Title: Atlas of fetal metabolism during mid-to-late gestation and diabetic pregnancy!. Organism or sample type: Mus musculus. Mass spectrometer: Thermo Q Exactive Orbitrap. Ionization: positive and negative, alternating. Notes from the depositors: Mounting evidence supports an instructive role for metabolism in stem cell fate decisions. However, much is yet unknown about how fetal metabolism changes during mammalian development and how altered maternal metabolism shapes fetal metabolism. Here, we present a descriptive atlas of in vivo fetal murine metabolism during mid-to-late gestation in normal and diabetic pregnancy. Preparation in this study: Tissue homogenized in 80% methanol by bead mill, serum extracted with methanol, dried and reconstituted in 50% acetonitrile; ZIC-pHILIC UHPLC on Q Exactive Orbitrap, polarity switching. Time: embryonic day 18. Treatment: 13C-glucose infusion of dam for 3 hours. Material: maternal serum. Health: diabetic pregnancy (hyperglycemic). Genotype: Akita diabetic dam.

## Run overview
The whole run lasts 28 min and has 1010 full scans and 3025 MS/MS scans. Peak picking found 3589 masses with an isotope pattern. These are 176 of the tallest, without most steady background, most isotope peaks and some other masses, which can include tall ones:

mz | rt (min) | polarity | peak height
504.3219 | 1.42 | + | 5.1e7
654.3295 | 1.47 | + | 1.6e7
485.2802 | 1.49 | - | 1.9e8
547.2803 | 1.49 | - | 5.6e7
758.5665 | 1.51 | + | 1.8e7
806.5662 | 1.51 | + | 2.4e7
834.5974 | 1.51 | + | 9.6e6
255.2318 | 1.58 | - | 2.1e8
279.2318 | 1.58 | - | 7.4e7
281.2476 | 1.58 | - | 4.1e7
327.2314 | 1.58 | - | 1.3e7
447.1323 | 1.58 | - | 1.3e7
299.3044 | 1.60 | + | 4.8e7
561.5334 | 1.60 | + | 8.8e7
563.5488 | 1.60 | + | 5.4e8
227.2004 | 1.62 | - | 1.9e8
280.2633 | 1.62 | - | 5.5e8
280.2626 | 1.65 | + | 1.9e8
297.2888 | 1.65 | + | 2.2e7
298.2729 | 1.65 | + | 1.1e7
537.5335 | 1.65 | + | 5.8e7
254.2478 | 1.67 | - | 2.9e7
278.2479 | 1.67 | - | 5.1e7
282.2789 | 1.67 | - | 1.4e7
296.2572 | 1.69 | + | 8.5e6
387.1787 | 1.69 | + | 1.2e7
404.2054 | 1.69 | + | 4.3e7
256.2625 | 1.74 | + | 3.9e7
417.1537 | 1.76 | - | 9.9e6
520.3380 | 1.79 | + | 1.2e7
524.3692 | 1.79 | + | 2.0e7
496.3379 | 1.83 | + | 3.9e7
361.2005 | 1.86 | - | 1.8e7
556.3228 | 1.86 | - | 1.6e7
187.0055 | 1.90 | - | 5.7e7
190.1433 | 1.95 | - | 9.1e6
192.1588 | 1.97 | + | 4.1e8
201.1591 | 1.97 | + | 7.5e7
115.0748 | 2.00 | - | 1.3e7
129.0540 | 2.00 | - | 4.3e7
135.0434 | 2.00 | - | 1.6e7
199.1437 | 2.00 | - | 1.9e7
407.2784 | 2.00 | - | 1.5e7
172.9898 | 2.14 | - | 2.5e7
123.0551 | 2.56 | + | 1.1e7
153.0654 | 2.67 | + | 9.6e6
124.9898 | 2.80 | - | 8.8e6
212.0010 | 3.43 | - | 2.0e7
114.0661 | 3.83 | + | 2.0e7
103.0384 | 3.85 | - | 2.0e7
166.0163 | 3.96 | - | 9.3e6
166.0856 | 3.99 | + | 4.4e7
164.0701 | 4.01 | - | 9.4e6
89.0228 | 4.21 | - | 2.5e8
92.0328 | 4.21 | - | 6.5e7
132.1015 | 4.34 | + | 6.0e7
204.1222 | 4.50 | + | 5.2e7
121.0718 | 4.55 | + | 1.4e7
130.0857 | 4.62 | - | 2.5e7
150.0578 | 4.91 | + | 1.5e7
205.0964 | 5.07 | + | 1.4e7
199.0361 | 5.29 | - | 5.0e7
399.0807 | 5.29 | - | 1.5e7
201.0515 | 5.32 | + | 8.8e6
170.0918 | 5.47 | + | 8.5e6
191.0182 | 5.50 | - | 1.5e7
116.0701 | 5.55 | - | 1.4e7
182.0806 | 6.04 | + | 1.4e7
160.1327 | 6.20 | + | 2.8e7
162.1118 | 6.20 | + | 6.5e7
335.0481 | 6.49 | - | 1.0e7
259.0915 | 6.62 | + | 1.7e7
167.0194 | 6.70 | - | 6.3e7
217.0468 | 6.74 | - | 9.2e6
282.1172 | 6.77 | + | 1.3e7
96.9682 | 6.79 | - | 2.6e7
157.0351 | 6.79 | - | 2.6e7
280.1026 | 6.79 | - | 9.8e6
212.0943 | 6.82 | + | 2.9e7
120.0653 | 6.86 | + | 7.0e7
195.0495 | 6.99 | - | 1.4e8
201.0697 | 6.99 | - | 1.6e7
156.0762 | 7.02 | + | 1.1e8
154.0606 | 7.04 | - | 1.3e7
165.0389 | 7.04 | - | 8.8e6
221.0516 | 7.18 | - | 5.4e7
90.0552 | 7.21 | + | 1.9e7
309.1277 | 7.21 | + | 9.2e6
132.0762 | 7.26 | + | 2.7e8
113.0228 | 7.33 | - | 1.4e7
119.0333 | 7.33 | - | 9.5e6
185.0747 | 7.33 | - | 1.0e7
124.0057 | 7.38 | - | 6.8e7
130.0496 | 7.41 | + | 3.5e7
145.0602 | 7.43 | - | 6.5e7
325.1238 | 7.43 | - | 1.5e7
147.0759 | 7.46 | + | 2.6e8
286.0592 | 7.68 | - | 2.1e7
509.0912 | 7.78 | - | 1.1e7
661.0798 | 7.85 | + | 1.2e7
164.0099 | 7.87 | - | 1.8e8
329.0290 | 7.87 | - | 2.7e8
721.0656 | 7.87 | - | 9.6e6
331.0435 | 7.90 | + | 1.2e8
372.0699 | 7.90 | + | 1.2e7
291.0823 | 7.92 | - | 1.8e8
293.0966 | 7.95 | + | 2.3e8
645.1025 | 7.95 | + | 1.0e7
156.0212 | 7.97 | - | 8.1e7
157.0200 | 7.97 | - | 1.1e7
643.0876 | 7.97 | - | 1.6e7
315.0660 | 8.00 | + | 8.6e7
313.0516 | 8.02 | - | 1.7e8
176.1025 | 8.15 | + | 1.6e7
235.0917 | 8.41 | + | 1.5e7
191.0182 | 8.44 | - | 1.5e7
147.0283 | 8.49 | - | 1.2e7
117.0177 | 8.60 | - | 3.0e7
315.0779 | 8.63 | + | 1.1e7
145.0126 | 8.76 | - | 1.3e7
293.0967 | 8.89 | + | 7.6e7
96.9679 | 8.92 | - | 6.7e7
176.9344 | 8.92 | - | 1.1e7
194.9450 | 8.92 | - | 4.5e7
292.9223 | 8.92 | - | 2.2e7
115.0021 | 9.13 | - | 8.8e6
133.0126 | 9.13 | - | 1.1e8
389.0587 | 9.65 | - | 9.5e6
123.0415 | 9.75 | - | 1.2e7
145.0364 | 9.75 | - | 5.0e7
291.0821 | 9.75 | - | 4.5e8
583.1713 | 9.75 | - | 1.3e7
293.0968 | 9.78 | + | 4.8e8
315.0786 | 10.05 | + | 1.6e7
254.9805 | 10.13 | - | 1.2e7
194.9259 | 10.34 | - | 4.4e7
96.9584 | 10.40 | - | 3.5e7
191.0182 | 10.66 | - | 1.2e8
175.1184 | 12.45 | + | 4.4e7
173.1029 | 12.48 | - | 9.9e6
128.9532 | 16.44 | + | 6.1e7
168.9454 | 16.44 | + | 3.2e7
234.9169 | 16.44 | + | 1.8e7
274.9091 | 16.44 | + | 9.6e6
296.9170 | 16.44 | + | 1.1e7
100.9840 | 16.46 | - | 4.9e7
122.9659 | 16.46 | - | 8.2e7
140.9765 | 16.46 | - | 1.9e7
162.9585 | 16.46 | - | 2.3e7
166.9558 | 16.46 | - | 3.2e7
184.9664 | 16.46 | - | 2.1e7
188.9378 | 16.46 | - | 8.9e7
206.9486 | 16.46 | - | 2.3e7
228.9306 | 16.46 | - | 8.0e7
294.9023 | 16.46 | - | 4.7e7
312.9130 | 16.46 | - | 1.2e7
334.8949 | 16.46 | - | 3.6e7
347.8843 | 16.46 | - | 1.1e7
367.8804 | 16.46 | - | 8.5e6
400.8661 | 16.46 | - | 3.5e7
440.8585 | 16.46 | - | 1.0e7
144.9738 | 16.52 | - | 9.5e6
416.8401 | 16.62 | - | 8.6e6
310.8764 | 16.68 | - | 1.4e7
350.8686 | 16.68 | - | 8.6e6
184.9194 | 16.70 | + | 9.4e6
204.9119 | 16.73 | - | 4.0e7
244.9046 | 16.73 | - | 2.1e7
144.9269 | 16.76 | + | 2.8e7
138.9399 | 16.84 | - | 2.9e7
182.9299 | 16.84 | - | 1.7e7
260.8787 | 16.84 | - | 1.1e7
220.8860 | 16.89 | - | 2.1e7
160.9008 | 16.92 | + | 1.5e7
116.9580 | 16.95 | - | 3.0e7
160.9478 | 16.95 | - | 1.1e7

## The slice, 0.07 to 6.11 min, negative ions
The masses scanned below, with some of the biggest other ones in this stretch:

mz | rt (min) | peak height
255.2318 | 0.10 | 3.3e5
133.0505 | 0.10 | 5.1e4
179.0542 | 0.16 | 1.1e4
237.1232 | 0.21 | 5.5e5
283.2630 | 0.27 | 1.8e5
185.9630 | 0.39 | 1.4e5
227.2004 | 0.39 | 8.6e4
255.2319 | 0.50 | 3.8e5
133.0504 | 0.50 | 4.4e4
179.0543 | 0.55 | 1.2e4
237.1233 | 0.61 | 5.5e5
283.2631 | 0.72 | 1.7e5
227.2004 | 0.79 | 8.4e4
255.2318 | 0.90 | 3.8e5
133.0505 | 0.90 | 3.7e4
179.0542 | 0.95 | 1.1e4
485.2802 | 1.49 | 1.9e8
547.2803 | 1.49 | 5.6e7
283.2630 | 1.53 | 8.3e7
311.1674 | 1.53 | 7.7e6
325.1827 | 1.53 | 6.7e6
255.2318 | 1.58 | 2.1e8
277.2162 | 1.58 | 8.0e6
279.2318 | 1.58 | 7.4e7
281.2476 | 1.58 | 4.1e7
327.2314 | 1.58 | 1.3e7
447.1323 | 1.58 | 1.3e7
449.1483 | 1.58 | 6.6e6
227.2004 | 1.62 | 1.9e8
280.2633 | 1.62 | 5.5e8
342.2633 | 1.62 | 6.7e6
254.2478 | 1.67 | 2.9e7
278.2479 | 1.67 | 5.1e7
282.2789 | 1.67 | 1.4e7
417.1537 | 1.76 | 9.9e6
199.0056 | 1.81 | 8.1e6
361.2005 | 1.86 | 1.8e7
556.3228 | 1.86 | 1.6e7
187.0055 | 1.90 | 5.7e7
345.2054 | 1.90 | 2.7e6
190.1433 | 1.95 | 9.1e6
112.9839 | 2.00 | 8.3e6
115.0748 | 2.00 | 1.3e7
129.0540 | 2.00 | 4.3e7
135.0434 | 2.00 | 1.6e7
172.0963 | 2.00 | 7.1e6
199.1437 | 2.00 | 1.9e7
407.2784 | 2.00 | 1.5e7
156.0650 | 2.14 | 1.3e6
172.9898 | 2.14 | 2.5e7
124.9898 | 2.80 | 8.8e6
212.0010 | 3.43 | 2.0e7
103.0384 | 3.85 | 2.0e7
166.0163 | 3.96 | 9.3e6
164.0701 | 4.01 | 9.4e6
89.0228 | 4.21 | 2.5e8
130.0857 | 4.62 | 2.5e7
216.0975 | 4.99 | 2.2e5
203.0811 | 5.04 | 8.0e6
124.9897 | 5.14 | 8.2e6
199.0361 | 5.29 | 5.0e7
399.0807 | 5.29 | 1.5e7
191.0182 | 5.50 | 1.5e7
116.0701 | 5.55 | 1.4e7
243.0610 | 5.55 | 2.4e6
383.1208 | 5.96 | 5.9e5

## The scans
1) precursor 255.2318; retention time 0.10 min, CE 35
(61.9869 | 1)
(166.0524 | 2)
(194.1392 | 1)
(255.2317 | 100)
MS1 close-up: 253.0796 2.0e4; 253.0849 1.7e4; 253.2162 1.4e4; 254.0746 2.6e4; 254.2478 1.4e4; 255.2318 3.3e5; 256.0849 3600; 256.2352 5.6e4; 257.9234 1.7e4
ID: Composition C16H31O2-; not identified further.

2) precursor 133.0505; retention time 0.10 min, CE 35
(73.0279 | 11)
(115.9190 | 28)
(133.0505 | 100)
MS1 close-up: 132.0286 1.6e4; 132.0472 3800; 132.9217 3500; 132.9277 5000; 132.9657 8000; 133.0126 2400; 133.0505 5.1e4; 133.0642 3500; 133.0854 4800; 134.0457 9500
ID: Ion formula probably C5H9O4-. A better scan would help confirm this.

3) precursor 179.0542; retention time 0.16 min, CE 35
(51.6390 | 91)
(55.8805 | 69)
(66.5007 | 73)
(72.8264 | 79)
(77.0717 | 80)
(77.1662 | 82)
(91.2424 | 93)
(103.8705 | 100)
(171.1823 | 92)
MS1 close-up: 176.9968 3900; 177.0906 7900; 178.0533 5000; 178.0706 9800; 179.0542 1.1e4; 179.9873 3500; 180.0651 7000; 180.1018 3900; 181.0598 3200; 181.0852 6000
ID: Ion formula probably C6H11O6-. Another ion of the same compound would help confirm this. Much of the strong signal is not assigned to this ion.

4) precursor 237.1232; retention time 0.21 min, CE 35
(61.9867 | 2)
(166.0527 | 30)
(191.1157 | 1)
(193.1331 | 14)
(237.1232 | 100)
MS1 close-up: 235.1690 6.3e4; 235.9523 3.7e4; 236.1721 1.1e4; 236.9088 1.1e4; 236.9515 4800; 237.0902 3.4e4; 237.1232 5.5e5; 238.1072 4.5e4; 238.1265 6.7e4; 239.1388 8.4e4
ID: Ion formula probably C12H17N2O3-. A better scan would help confirm this.

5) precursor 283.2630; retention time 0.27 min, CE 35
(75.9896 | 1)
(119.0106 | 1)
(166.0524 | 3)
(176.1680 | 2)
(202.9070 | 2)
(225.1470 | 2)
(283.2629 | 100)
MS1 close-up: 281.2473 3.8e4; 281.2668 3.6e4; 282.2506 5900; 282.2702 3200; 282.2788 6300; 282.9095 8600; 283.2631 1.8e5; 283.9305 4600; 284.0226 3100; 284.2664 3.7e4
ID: Ion formula probably C18H35O2-.

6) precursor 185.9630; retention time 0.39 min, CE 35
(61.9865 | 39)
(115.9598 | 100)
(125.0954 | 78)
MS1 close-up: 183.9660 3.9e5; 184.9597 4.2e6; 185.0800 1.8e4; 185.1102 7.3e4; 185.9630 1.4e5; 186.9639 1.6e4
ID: Likely inorganic or metal-containing ion. Estimated probability 0.80.

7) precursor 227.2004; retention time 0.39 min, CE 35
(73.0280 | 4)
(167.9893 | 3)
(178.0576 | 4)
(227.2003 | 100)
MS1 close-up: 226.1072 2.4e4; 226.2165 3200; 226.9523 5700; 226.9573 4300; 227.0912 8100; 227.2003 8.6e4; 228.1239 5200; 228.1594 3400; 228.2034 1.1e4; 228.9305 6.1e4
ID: Ion formula probably C14H27O2-.

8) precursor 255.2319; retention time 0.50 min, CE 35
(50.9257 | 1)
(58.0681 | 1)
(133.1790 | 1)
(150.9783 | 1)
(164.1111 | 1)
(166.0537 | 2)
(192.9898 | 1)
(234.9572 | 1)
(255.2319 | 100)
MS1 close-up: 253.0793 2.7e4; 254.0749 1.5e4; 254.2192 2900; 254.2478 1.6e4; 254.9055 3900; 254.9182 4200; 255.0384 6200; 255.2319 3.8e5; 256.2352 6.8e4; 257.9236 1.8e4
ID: Ion formula probably C16H31O2-.

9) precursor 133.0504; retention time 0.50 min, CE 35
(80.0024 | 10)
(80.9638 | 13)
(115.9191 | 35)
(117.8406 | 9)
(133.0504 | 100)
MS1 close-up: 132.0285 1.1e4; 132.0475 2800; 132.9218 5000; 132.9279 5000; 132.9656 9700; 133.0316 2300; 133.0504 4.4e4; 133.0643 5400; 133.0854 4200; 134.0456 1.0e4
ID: Ion formula probably C5H9O4-.

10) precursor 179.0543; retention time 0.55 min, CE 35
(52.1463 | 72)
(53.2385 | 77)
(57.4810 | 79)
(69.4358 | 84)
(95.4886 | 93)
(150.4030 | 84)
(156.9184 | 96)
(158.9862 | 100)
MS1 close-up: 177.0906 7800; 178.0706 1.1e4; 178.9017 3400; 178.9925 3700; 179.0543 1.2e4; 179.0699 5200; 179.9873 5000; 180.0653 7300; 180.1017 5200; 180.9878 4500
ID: Ion formula probably C6H11O6-. Another ion of the same compound would help confirm this. Much of the strong signal is not assigned to this ion. The spectrum may be mixed.

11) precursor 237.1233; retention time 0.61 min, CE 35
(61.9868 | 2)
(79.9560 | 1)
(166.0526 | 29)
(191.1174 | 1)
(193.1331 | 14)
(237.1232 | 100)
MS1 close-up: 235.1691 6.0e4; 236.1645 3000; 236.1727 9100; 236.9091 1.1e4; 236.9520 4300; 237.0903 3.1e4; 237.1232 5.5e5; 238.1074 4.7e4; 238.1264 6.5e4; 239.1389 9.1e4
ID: Ion formula probably C12H17N2O3-. A better scan would help confirm this.

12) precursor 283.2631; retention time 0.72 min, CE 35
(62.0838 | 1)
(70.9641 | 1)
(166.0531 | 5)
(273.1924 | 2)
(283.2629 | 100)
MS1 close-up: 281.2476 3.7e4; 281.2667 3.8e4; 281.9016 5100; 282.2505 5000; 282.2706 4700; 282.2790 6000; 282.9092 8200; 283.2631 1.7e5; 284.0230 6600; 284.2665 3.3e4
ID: Composition C18H35O2-; not identified further.

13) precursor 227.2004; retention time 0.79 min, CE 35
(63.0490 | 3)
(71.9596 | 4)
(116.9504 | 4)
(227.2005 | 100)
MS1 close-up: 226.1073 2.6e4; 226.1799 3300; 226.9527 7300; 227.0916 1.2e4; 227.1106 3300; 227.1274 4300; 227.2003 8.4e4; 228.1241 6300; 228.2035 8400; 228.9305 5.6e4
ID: Ion formula probably C14H27O2-.

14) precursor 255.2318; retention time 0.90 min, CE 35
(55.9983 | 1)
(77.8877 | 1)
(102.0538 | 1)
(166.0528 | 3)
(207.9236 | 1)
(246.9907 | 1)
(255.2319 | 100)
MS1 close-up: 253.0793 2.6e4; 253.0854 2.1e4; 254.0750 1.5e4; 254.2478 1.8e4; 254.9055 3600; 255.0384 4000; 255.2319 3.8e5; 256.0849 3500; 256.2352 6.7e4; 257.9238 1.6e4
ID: Ion formula probably C16H31O2-.

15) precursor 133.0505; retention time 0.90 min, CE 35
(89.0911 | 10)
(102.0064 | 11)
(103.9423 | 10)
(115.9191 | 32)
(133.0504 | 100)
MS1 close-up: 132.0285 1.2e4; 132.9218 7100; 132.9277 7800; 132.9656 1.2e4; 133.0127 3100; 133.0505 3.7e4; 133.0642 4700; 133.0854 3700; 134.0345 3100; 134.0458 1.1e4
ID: Ion formula probably C5H9O4-. The spectrum may be mixed.

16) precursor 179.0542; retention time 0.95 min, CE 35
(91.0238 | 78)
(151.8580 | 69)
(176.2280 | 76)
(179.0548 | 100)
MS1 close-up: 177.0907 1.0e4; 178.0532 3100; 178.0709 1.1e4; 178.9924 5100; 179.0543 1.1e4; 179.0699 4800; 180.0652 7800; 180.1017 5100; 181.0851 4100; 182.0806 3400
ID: Ion formula probably C6H11O6-. Another ion of the same compound would help confirm this. Much of the strong signal is not assigned to this ion.

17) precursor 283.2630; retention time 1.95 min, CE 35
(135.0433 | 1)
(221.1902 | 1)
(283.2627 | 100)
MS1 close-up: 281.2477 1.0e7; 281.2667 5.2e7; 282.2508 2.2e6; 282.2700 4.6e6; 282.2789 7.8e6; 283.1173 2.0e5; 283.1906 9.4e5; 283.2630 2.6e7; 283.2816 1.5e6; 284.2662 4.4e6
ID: Composition C18H35O2-; not identified further. Estimated probability 0.99.
Peak formulas, by exact mass:
283.2627 precursor
221.1902 C15H25O-

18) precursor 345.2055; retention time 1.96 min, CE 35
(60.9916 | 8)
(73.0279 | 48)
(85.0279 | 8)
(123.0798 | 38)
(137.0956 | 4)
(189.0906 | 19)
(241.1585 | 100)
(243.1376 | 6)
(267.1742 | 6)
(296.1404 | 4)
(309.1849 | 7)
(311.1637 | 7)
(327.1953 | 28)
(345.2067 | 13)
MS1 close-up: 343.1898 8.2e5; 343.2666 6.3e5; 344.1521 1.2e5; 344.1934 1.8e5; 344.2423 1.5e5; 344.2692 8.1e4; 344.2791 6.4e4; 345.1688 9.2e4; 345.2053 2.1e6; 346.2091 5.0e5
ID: Corticosterone, C21H30O4, [M-H]-, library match (level 2). SMILES CC12CCC(=O)C=C1CCC1C2C(O)CC2(C)C(C(=O)CO)CCC12. Compound class: Steroids and steroid derivatives.
Peak formulas, by exact mass:
345.2067 precursor
327.1953 C21H27O3- (H2O lost)
311.1637 C20H23O3-
309.1849 C21H25O2- (2 H2O lost)
267.1742 C19H23O- (C2H6O3 lost)
241.1585 C17H21O-

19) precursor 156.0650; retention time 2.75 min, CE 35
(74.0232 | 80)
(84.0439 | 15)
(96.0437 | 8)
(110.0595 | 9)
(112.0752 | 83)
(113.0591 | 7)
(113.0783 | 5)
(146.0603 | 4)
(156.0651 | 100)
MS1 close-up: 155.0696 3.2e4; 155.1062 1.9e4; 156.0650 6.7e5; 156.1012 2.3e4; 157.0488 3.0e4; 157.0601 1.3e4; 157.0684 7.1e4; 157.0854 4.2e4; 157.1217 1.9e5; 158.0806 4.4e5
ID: Ion formula probably C7H10NO3-. May be an in-source fragment.

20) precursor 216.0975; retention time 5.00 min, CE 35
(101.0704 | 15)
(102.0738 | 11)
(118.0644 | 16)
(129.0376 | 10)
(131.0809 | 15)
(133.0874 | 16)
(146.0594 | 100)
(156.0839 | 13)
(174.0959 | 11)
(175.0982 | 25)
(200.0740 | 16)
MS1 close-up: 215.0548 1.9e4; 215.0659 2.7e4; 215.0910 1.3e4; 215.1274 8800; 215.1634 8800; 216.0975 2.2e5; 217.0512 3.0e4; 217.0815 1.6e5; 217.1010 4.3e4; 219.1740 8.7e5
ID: By mass alone: 133.0874 C6H13O3-. Formula candidates: C8H14N3O4-, score 0.27.

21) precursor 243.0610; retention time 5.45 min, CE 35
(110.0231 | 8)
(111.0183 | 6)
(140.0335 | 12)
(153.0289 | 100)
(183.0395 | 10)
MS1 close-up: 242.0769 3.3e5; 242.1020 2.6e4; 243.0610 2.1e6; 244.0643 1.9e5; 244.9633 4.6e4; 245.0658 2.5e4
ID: [M-H]- of Pseudouridine (C9H12N2O6); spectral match. OCC1OC(c2cnc(O)nc2O)C(O)C1O. Compound class: Nucleosides, nucleotides, and analogues / Nucleoside and nucleotide analogues.

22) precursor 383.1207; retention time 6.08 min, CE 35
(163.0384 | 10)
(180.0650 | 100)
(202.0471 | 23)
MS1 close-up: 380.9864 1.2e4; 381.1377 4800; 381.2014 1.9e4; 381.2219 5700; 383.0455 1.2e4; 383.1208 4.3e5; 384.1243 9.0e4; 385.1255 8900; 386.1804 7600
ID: Level 2: Tyrosine | C9H11NO3 | [2M+Na-2H]- | NC(Cc1ccc(O)cc1)C(=O)O. Class: Carboxylic acids and derivatives.
Peak formulas, by exact mass:
202.0471 C8H10O6-•
180.0650 C7H11NNaO3-
163.0384 C7H8NaO3-

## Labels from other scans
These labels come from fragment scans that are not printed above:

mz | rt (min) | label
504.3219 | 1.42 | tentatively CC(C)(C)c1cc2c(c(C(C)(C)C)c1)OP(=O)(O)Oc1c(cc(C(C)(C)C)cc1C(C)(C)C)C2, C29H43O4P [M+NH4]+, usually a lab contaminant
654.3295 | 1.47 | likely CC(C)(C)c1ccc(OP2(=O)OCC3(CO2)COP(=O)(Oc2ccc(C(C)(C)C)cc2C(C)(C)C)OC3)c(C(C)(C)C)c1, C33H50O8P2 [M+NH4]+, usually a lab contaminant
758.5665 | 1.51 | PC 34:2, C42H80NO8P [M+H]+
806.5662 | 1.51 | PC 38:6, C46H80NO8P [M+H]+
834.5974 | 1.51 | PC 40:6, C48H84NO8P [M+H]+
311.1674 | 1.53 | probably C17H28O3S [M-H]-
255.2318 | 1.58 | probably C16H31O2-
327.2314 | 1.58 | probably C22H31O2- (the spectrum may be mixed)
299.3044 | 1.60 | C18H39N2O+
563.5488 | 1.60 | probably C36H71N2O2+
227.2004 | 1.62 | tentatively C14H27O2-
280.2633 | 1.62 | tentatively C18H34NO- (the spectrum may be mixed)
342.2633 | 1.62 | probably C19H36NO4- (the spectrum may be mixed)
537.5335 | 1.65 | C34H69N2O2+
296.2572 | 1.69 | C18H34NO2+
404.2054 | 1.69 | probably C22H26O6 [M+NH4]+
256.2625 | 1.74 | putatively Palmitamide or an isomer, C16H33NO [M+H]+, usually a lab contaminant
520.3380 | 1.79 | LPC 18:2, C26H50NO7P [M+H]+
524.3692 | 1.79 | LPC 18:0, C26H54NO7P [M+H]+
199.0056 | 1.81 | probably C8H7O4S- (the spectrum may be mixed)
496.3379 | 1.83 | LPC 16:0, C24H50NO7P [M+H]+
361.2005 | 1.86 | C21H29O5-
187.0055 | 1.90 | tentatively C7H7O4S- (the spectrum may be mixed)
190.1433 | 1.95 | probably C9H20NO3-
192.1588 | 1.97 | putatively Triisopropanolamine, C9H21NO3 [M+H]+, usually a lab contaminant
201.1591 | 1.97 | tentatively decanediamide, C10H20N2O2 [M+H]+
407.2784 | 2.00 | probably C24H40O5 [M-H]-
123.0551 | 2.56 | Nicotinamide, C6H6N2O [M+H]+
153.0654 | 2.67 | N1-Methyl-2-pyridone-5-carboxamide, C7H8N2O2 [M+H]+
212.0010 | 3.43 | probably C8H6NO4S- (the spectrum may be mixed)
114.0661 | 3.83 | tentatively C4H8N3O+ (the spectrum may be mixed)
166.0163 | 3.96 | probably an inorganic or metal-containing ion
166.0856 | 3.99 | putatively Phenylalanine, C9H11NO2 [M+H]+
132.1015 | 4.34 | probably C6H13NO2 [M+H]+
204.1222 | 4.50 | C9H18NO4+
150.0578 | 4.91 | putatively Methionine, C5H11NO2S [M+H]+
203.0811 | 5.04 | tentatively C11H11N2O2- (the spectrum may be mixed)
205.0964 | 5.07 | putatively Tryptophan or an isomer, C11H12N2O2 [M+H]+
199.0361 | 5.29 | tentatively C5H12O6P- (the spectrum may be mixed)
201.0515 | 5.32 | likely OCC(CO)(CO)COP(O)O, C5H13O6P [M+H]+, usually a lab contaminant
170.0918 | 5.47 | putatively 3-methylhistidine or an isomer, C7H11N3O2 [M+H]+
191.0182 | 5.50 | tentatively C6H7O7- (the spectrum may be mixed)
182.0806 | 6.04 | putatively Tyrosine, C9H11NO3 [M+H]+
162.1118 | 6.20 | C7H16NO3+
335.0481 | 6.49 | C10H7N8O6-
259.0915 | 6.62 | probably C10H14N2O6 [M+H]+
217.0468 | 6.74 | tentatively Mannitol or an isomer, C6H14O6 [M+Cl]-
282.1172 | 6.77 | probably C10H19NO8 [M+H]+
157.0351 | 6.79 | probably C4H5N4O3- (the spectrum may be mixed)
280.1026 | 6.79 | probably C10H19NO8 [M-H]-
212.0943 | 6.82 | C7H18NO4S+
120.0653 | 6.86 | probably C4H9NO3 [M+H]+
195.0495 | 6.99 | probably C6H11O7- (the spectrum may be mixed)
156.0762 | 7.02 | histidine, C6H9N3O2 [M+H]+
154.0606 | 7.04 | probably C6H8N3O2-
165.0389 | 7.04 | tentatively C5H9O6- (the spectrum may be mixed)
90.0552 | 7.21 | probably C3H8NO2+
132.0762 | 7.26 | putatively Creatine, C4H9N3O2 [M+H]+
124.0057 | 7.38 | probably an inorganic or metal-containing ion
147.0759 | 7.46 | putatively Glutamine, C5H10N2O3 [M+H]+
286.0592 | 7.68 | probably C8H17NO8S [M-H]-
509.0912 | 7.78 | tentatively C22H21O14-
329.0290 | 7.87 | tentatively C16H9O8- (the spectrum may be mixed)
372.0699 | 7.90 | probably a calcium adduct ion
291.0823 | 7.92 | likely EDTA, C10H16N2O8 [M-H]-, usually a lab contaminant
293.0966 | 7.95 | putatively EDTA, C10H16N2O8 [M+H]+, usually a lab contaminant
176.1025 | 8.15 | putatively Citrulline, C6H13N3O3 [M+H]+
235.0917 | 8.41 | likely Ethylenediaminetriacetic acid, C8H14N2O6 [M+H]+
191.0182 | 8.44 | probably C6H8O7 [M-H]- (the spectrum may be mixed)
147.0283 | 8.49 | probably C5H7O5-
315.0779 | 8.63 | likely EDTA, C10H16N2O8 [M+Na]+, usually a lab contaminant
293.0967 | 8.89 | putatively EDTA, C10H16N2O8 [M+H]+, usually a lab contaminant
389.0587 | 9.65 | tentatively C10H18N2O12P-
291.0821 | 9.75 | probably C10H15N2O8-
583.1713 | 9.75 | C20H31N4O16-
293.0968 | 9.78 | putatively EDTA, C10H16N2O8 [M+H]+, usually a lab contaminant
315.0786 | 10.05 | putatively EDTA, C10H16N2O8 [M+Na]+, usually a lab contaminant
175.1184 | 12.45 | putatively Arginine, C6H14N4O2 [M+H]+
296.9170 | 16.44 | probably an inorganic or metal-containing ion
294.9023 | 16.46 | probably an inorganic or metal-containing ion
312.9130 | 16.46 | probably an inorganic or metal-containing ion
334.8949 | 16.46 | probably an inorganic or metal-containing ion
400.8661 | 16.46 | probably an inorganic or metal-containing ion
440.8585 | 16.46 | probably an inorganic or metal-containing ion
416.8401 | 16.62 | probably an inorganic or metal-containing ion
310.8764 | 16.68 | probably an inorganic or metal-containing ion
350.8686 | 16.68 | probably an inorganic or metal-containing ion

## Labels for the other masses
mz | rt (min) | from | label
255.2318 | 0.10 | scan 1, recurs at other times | probably C16H31O2- (perhaps background, or a peak's tail)
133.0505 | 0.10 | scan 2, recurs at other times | tentatively C5H9O4- (perhaps background, or a peak's tail)
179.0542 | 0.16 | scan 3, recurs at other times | tentatively C6H11O6- (the spectrum may be mixed) (perhaps background, or a peak's tail)
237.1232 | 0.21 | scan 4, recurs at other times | tentatively C12H17N2O3- (perhaps background, or a peak's tail)
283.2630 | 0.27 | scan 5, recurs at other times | tentatively C18H35O2- (perhaps background, or a peak's tail)
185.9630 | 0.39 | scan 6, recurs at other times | probably an inorganic or metal-containing ion (perhaps background, or a peak's tail)
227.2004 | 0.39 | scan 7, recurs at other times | tentatively C14H27O2- (perhaps background, or a peak's tail)
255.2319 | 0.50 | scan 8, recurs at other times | tentatively C16H31O2- (perhaps background, or a peak's tail)
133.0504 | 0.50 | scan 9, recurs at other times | tentatively C5H9O4- (perhaps background, or a peak's tail)
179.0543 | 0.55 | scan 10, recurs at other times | tentatively C6H11O6- (the spectrum may be mixed) (perhaps background, or a peak's tail)
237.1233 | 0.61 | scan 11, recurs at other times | tentatively C12H17N2O3- (perhaps background, or a peak's tail)
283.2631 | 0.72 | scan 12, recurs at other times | probably C18H35O2- (perhaps background, or a peak's tail)
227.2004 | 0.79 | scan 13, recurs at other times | tentatively C14H27O2- (perhaps background, or a peak's tail)
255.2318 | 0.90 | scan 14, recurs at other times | tentatively C16H31O2- (perhaps background, or a peak's tail)
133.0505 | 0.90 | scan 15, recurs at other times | tentatively C5H9O4- (the spectrum may be mixed) (perhaps background, or a peak's tail)
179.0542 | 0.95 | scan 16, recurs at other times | tentatively C6H11O6- (the spectrum may be mixed) (perhaps background, or a peak's tail)
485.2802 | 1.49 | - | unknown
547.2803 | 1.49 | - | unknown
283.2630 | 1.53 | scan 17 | C18H35O2-
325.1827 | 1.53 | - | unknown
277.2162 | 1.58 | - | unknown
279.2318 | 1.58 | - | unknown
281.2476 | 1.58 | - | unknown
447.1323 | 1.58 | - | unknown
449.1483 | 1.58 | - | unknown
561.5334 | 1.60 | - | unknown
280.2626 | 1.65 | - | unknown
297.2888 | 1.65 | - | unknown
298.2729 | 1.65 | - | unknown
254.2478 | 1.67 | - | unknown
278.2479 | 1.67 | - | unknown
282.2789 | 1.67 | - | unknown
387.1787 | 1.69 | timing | probably [M+H]+ of the molecule that gives 404.2054 (C22H26O6)
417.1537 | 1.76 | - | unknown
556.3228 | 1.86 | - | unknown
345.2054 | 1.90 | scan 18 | putatively Corticosterone, C21H30O4 [M-H]-
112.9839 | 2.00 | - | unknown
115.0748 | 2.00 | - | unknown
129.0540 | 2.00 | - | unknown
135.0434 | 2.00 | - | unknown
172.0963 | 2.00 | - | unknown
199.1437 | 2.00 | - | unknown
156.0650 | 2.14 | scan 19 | tentatively C7H10NO3-
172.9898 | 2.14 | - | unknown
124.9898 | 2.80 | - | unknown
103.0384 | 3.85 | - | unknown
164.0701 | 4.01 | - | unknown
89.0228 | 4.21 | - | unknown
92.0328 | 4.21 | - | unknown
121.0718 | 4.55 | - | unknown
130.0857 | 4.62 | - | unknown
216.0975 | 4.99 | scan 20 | unknown
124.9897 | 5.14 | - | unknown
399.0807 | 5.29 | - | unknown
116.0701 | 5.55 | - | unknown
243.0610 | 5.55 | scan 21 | putatively Pseudouridine, C9H12N2O6 [M-H]-
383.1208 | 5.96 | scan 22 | putatively Tyrosine, C9H11NO3 [2M+Na-2H]-
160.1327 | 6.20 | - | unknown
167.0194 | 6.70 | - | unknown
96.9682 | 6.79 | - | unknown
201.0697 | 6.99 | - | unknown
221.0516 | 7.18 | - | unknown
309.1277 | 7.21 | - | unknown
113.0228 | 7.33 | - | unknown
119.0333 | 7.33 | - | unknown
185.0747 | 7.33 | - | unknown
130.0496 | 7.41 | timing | probably [M+H-NH3]+ of the molecule that gives 147.0759 (putatively Glutamine)
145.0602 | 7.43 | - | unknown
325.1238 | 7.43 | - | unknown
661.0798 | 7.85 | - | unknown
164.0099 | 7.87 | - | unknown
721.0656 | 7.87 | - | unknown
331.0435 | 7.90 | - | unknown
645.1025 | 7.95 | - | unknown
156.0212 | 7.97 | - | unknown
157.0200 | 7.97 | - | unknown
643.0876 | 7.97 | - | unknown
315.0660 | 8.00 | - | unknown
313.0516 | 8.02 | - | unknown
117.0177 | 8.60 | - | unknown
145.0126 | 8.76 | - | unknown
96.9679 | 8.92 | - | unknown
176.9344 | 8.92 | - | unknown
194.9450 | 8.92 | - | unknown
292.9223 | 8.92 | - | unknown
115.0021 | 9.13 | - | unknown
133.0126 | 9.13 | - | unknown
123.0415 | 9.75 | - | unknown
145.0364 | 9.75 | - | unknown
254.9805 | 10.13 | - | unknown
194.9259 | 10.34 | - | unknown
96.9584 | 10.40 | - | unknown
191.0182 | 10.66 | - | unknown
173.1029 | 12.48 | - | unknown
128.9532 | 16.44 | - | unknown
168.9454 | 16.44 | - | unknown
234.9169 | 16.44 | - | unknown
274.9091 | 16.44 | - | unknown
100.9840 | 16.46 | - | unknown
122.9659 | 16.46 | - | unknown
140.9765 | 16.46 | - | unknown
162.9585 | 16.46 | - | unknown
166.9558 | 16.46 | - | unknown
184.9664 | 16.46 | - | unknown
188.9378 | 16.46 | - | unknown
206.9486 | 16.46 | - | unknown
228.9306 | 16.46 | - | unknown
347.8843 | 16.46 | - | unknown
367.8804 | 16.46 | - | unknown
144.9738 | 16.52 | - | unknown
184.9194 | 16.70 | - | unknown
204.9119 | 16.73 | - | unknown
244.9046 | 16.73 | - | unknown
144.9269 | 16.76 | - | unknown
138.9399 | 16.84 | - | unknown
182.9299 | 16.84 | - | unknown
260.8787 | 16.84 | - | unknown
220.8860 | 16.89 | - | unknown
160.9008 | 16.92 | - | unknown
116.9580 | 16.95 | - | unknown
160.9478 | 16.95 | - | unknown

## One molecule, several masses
- At 1.69 min, 2 masses probably come from one molecule, C22H26O6: 404.2054 [M+NH4]+ and 387.1787 [M+H]+.
- At 7.46 min, 2 masses probably come from one molecule, putatively Glutamine (C5H10N2O3): 147.0759 [M+H]+ and 130.0496 [M+H-NH3]+.